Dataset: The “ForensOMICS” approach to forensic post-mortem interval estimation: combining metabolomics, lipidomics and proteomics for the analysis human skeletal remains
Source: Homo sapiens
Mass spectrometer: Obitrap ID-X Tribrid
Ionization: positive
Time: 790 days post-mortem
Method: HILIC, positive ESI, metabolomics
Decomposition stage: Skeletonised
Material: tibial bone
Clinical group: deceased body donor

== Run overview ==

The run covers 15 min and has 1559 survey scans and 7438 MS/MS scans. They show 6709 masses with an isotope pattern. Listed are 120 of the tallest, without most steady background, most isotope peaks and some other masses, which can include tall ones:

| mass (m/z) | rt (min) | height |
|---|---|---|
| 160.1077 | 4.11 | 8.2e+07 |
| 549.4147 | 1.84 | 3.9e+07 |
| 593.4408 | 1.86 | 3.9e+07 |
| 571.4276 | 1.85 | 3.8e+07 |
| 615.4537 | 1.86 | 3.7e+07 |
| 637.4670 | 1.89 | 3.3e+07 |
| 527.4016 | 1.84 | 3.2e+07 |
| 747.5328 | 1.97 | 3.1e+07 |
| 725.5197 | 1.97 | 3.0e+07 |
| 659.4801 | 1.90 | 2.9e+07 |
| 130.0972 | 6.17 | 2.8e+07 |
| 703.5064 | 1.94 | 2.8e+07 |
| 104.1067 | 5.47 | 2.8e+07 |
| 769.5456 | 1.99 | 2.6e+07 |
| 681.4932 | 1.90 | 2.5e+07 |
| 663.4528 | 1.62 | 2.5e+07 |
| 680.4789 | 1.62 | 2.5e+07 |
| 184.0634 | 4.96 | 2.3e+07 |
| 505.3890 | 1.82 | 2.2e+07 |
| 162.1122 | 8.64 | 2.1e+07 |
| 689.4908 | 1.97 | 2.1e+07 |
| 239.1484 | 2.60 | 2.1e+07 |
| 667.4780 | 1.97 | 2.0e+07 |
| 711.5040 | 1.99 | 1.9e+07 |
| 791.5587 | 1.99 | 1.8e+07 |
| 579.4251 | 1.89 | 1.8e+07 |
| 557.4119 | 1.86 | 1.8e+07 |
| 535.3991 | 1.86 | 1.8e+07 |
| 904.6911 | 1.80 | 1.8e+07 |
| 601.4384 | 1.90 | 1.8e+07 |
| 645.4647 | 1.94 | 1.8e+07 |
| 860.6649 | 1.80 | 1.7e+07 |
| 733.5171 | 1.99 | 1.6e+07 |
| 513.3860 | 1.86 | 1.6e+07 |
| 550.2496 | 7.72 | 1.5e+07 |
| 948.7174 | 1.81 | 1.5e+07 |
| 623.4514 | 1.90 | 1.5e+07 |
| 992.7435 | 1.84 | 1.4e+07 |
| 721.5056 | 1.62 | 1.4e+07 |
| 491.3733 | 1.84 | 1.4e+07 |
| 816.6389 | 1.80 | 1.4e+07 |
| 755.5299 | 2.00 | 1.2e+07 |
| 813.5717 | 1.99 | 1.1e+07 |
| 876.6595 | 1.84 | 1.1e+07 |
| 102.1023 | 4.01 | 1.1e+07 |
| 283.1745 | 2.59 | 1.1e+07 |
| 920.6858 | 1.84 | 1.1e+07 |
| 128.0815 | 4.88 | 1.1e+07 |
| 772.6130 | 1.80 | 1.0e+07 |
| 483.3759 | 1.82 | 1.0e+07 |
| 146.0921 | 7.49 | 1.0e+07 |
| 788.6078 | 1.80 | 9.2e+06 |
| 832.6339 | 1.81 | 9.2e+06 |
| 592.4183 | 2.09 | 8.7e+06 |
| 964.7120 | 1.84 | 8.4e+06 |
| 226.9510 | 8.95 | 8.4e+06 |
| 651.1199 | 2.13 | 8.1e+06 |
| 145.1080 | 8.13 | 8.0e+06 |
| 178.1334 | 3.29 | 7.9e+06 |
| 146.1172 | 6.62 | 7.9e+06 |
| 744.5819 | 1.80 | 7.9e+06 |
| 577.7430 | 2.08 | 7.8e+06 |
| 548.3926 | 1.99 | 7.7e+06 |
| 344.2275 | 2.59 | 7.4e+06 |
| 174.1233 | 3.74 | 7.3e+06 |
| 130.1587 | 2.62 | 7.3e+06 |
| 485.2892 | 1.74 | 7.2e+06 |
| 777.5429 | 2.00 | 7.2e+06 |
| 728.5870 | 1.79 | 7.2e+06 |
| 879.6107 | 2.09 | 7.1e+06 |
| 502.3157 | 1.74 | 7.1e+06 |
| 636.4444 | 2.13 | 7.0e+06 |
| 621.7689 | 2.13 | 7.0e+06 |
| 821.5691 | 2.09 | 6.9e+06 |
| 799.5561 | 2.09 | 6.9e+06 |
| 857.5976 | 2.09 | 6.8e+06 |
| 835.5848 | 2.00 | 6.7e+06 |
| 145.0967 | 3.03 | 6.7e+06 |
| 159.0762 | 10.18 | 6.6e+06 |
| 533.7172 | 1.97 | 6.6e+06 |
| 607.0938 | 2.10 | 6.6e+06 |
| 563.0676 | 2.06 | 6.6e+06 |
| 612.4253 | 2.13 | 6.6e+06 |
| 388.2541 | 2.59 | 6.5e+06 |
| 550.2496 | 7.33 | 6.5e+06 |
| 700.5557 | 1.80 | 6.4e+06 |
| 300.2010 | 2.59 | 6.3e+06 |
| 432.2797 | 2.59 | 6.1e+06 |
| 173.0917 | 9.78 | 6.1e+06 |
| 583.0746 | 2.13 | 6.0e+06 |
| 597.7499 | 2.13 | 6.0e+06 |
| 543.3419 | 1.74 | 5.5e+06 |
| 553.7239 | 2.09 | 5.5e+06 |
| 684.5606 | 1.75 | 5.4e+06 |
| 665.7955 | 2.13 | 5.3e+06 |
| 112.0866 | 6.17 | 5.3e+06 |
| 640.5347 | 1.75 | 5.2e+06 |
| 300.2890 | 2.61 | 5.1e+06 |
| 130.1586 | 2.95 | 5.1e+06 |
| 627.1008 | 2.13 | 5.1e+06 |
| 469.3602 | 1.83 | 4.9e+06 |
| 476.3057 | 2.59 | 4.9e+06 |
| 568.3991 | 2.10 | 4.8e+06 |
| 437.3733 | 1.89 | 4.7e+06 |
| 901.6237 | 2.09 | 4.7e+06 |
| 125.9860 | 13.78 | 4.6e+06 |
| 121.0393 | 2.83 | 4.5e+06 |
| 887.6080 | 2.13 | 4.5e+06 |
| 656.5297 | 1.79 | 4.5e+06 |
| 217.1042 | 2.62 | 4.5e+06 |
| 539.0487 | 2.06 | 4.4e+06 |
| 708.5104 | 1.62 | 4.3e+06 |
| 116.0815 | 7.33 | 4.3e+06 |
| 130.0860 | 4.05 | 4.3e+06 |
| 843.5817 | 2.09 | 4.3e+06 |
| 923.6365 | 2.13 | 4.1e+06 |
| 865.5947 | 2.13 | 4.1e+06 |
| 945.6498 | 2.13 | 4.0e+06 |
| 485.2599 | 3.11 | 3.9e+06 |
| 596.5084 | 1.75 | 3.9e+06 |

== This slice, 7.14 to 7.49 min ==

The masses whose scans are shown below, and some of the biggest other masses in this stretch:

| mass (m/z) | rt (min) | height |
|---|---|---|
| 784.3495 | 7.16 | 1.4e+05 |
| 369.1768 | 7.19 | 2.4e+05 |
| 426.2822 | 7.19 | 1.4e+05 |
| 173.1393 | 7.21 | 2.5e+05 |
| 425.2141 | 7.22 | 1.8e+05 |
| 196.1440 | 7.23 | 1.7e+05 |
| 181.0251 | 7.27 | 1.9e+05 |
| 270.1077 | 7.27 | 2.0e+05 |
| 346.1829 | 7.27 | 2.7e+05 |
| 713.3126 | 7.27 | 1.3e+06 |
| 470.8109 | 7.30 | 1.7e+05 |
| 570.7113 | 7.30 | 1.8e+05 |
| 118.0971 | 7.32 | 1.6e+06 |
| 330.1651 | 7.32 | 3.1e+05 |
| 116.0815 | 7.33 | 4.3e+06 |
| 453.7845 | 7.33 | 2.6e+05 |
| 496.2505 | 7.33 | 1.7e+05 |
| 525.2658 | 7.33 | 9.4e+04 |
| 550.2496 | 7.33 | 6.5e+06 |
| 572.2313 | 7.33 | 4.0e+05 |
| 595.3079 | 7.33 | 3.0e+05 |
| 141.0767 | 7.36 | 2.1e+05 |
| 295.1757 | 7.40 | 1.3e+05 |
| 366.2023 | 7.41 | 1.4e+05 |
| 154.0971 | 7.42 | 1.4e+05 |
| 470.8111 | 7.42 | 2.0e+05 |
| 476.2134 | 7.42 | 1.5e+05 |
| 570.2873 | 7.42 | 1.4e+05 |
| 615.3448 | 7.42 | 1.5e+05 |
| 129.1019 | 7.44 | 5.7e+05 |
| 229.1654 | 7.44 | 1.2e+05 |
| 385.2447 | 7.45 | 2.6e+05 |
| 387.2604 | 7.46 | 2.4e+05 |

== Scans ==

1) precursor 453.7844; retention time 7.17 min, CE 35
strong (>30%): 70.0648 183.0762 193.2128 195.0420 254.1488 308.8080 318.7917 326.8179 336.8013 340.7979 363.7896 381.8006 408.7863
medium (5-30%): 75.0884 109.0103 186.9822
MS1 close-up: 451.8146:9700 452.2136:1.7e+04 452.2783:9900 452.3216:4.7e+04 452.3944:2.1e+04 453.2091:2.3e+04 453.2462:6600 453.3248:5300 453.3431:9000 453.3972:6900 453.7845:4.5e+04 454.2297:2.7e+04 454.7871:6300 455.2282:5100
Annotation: Likely inorganic or metal-containing ion. (p = 0.65) The spectrum may be mixed.

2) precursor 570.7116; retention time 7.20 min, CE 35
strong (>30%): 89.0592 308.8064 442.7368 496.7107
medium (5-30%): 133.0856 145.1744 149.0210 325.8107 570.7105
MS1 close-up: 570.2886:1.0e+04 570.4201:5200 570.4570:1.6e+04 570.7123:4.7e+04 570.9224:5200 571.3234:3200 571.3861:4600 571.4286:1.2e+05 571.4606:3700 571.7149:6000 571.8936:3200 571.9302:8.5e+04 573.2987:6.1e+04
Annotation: Likely inorganic or metal-containing ion. A better scan would help confirm this. (p = 0.78)

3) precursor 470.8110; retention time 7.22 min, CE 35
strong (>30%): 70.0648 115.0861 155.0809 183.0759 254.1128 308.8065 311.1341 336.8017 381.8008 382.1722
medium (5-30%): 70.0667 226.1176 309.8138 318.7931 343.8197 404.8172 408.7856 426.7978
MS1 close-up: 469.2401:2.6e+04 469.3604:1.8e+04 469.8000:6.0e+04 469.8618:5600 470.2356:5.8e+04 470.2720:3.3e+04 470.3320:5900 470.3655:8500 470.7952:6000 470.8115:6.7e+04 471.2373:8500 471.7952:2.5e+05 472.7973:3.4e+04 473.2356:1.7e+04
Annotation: Likely inorganic or metal-containing ion. (p = 0.80) The spectrum may be mixed.

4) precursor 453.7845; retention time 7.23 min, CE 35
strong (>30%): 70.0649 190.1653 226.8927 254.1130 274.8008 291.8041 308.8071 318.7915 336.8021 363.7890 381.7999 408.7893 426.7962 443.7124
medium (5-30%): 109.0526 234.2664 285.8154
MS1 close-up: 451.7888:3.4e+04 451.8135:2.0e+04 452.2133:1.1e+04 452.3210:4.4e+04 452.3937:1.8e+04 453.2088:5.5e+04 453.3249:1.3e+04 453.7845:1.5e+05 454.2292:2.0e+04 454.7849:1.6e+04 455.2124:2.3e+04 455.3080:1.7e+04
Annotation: Likely inorganic or metal-containing ion. (p = 0.80)

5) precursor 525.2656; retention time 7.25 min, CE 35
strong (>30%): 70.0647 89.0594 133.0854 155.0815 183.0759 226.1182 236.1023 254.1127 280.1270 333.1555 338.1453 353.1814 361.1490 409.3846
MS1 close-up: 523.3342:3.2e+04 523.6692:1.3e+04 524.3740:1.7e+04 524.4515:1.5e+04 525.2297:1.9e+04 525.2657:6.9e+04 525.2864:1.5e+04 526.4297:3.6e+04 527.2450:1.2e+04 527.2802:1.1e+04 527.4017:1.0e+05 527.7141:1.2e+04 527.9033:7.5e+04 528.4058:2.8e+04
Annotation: Ion C23H37N6O8+, likely [M+H]+ of C23H36N6O8; structure open. A better scan would help confirm this. (p = 0.70).
Peaks: 70.0647 C4H8N+ | 89.0594 C4H9O2+ | 133.0854 C6H13O3+ | 155.0815 C7H11N2O2+ | 183.0759 C8H11N2O3+ | 226.1182 C10H16N3O3+ | 236.1023 C11H14N3O3+ | 254.1127 C11H16N3O4+ | 280.1270 C11H16N6O3+• | 338.1453 C14H20N5O5+ | 353.1814 C16H25N4O5+ | 361.1490 C17H21N4O5+

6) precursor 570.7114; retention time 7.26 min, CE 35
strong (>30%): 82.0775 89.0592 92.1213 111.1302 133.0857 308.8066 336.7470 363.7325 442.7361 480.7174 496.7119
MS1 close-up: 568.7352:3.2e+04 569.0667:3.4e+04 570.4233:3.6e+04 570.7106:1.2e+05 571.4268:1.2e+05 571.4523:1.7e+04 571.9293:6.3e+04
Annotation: Likely inorganic or metal-containing ion. (p = 0.80)

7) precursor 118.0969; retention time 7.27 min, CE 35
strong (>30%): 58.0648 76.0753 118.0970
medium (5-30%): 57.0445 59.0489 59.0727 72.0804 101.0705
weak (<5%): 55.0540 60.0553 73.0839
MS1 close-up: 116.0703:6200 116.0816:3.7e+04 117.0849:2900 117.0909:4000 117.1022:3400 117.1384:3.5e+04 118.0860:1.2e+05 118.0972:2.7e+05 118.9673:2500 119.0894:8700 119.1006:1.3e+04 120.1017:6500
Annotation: Ion C4H12N3O+, likely [M+H]+ of C4H11N3O; structure open. (p = 0.99). Likely class: Organonitrogen compounds.
Peaks: 57.0445 C2H5N2+ (C2H7NO lost) | 58.0648 C3H8N+ (CH4N2O lost) | 59.0489 C3H7O+ (CH5N3 lost) | 76.0753 C3H10NO+ (CH2N2 lost) | 101.0705 C4H9N2O+ (NH3 lost) | 118.0970 precursor
Structure candidates for C4H11N3O [M+H]+, most likely first: 2-(3-hydroxypropyl)guanidine, N=C(N)NCCCO, p=44% | something else, p=56%

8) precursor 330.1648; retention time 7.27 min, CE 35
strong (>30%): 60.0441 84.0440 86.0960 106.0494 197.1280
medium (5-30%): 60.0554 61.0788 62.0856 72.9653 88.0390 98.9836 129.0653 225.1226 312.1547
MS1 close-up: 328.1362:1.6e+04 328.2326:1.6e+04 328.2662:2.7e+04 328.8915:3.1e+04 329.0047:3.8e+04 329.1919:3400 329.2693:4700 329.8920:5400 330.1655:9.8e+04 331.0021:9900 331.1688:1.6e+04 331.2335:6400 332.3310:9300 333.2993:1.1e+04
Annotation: The ion is C14H24N3O6+. (p = 1.00). Likely class: Carboxylic acids and derivatives.
Peaks: 60.0441 C2H6NO+ | 84.0440 C4H6NO+ | 86.0960 C5H12N+ | 88.0390 C3H6NO2+ | 106.0494 C3H8NO3+ | 129.0653 C5H9N2O2+ | 197.1280 C10H17N2O2+ | 225.1226 C11H17N2O3+ | 312.1547 C14H22N3O5+ (H2O lost)
Structure candidates, most likely first: Glu-Leu-Ser, CC(C)CC(NC(=O)C(N)CCC(=O)O)C(=O)NC(CO)C(=O)O as [M+H-H2O]+, p=12% | CC(C)CC(NC(=O)C1CCC(=O)N1)C(=O)NC(CO)C(=O)O as [M+H]+ (in silico), p=7% | Glu-Ile-Ser, CCC(C)C(NC(=O)C(N)CCC(=O)O)C(=O)NC(CO)C(=O)O as [M+H-H2O]+, p=4% | something else, p=77%

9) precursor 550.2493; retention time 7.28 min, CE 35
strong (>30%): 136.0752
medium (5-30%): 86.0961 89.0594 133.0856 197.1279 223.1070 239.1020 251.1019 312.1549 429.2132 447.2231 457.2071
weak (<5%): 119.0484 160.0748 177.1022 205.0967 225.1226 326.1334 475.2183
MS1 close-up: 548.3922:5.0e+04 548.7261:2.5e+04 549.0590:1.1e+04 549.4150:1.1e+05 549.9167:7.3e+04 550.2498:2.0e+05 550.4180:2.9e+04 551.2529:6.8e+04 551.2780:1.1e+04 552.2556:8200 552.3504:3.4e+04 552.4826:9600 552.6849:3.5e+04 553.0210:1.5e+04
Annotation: Ion C25H36N5O9+, likely [M+H]+ of C25H35N5O9; structure open. (p = 0.97). Likely class: Polypeptides.
Peaks: 86.0961 C5H12N+ | 89.0594 C4H9O2+ | 119.0484 C8H7O+ | 133.0856 C6H13O3+ | 136.0752 C8H10NO+ | 197.1279 C10H17N2O2+ | 205.0967 C11H13N2O2+ | 223.1070 C11H15N2O3+ | 225.1226 C11H17N2O3+ | 239.1020 C11H15N2O4+ | 251.1019 C12H15N2O4+ | 312.1549 C14H22N3O5+ | 447.2231 C22H31N4O6+ | 457.2071 C23H29N4O6+ (C2H7NO3 lost)
Structure candidates for C25H35N5O9 [M+H]+, most likely first: CC(C)CC(NC(=O)C1CCC(=O)N1)C(=O)NC(CO)C(=O)NC(Cc1ccc(O)cc1)C(=O)NCC(=O)O (in silico), p=12% | CCC(C)C(NC(=O)C1CCC(=O)N1)C(=O)NC(CO)C(=O)NC(Cc1ccc(O)cc1)C(=O)NCC(=O)O (in silico), p=4% | something else, p=84%

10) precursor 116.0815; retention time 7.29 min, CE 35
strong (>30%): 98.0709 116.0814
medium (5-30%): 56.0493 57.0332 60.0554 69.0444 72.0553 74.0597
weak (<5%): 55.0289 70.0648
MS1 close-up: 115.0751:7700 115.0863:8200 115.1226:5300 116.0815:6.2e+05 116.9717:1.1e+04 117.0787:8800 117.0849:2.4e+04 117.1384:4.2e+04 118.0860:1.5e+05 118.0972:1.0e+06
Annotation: Ion C4H10N3O+, likely [M+H]+ of C4H9N3O; structure open. (p = 0.72).
Peaks: 56.0493 C3H6N+ (CH4N2O lost) | 57.0332 C3H5O+ (CH5N3 lost) | 69.0444 C3H5N2+ (CH5NO lost) | 74.0597 C3H8NO+ (CH2N2 lost) | 98.0709 C4H8N3+ (H2O lost) | 116.0814 precursor
Structure candidates for C4H9N3O [M+H]+, most likely first: 2-amino-1,4,5,6-tetrahydropyrimidin-6-ol, NC1=NCCC(O)N1, p=34% | 2-(3-oxopropyl)guanidine, NC(N)=NCCC=O, p=4% | something else, p=62%

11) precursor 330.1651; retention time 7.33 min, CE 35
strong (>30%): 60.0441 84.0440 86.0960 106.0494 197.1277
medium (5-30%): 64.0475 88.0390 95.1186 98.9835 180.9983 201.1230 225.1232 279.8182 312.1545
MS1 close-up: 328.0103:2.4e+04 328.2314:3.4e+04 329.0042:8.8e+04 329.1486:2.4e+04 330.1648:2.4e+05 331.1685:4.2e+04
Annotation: The ion is C14H24N3O6+. (p = 1.00). Likely class: Carboxylic acids and derivatives.
Peaks: 60.0441 C2H6NO+ | 84.0440 C4H6NO+ | 86.0960 C5H12N+ | 88.0390 C3H6NO2+ | 106.0494 C3H8NO3+ | 197.1277 C10H17N2O2+ | 201.1230 C9H17N2O3+ | 225.1232 C11H17N2O3+ | 312.1545 C14H22N3O5+ (H2O lost)
Structure candidates, most likely first: Glu-Leu-Ser, CC(C)CC(NC(=O)C(N)CCC(=O)O)C(=O)NC(CO)C(=O)O as [M+H-H2O]+, p=12% | CC(C)CC(NC(=O)C1CCC(=O)N1)C(=O)NC(CO)C(=O)O as [M+H]+ (in silico), p=7% | Glu-Ile-Ser, CCC(C)C(NC(=O)C(N)CCC(=O)O)C(=O)NC(CO)C(=O)O as [M+H-H2O]+, p=4% | something else, p=77%

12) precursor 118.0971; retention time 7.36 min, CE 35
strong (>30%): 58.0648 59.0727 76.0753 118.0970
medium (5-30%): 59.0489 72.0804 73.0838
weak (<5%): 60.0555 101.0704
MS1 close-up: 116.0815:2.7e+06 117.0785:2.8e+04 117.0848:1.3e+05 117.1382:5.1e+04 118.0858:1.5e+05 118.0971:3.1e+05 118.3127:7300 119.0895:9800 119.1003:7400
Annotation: Ion C4H12N3O+, likely [M+H]+ of C4H11N3O; structure open. (p = 0.99). Likely class: Organonitrogen compounds.
Peaks: 58.0648 C3H8N+ (CH4N2O lost) | 59.0489 C3H7O+ (CH5N3 lost) | 76.0753 C3H10NO+ (CH2N2 lost) | 101.0704 C4H9N2O+ (NH3 lost) | 118.0970 precursor
Structure candidates for C4H11N3O [M+H]+, most likely first: 2-(3-hydroxypropyl)guanidine, N=C(N)NCCCO, p=44% | something else, p=56%

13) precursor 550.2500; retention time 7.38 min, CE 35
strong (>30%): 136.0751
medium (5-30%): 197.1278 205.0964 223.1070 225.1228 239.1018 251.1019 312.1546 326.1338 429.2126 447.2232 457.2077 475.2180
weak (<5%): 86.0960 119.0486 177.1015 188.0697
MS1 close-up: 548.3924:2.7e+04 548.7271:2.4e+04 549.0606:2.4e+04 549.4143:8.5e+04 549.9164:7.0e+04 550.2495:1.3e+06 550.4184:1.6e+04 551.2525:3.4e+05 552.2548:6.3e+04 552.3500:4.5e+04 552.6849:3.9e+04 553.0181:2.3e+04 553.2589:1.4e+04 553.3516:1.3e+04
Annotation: Ion C25H36N5O9+, likely [M+H]+ of C25H35N5O9; structure open. (p = 0.98). Likely class: Polypeptides.
Peaks: 86.0960 C5H12N+ | 136.0751 C8H10NO+ | 197.1278 C10H17N2O2+ | 205.0964 C11H13N2O2+ | 223.1070 C11H15N2O3+ | 225.1228 C11H17N2O3+ | 239.1018 C11H15N2O4+ | 251.1019 C12H15N2O4+ | 312.1546 C14H22N3O5+ | 326.1338 C14H20N3O6+ | 429.2126 C22H29N4O5+ | 457.2077 C23H29N4O6+ (C2H7NO3 lost) | 475.2180 C23H31N4O7+ (C2H5NO2 lost)
Structure candidates for C25H35N5O9 [M+H]+, most likely first: CC(C)CC(NC(=O)C1CCC(=O)N1)C(=O)NC(CO)C(=O)NC(Cc1ccc(O)cc1)C(=O)NCC(=O)O (in silico), p=12% | CCC(C)C(NC(=O)C1CCC(=O)N1)C(=O)NC(CO)C(=O)NC(Cc1ccc(O)cc1)C(=O)NCC(=O)O (in silico), p=4% | something else, p=84%

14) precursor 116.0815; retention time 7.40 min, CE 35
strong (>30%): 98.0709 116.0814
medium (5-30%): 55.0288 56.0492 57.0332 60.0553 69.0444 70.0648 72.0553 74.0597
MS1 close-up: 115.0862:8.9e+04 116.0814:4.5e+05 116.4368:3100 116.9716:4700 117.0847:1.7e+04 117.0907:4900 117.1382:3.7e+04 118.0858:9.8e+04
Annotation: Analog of 3-Guanidinopropionic acid (N=C(N)NCCC(=O)O); mass difference -15.9949, -O. So [M+H]+ of C4H9N3O. The link is tentative.
Peaks: 56.0492 C3H6N+ (CH4N2O lost) | 57.0332 C3H5O+ (CH5N3 lost) | 74.0597 C3H8NO+ (CH2N2 lost) | 98.0709 C4H8N3+ (H2O lost) | 116.0814 precursor

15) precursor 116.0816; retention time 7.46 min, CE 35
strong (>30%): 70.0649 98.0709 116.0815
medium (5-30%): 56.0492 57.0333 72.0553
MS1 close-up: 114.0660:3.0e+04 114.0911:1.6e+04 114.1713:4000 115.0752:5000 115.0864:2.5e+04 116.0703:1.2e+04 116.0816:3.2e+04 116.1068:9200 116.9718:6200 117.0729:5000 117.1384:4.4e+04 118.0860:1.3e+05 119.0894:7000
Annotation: Ion C4H10N3O+, likely [M+H]+ of C4H9N3O; structure open. (p = 0.87).
Peaks: 56.0492 C3H6N+ (CH4N2O lost) | 57.0333 C3H5O+ (CH5N3 lost) | 98.0709 C4H8N3+ (H2O lost) | 116.0815 precursor

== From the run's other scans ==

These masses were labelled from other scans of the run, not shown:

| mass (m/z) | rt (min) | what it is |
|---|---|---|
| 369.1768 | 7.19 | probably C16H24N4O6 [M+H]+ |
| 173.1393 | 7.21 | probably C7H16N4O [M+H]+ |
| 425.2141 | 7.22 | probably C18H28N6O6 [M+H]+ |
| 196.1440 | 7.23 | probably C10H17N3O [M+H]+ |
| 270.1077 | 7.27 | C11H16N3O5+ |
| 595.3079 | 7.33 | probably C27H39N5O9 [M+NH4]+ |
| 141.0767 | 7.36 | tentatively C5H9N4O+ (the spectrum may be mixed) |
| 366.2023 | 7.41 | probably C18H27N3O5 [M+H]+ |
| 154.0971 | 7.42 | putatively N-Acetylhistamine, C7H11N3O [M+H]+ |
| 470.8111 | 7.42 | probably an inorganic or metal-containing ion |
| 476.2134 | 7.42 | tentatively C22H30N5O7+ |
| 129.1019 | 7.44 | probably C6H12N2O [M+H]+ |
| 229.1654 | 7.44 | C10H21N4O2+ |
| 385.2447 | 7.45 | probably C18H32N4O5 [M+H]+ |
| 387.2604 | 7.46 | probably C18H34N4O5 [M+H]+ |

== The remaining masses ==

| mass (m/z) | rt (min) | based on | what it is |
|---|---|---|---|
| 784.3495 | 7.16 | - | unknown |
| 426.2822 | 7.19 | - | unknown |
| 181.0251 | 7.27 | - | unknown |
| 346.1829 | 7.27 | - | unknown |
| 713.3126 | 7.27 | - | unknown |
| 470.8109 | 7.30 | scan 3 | probably an inorganic or metal-containing ion |
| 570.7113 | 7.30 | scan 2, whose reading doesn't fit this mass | unknown |
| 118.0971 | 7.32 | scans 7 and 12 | probably C4H11N3O [M+H]+ |
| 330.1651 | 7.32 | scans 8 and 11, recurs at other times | C14H24N3O6+ (perhaps background, or a peak's tail) |
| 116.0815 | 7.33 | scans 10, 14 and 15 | probably C4H9N3O [M+H]+ |
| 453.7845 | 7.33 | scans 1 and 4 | probably an inorganic or metal-containing ion |
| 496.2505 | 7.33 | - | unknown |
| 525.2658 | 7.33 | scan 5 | probably C23H36N6O8 [M+H]+ |
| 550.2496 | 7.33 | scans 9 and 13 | probably C25H35N5O9 [M+H]+ |
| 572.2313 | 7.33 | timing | probably [M+Na]+ of the molecule that gives 550.2496 (C25H35N5O9) |
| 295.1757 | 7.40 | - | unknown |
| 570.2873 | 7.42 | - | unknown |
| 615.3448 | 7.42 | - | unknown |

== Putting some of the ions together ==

- At 7.33 min, 2 masses probably come from one molecule, C25H35N5O9: 550.2496 [M+H]+ and 572.2313 [M+Na]+.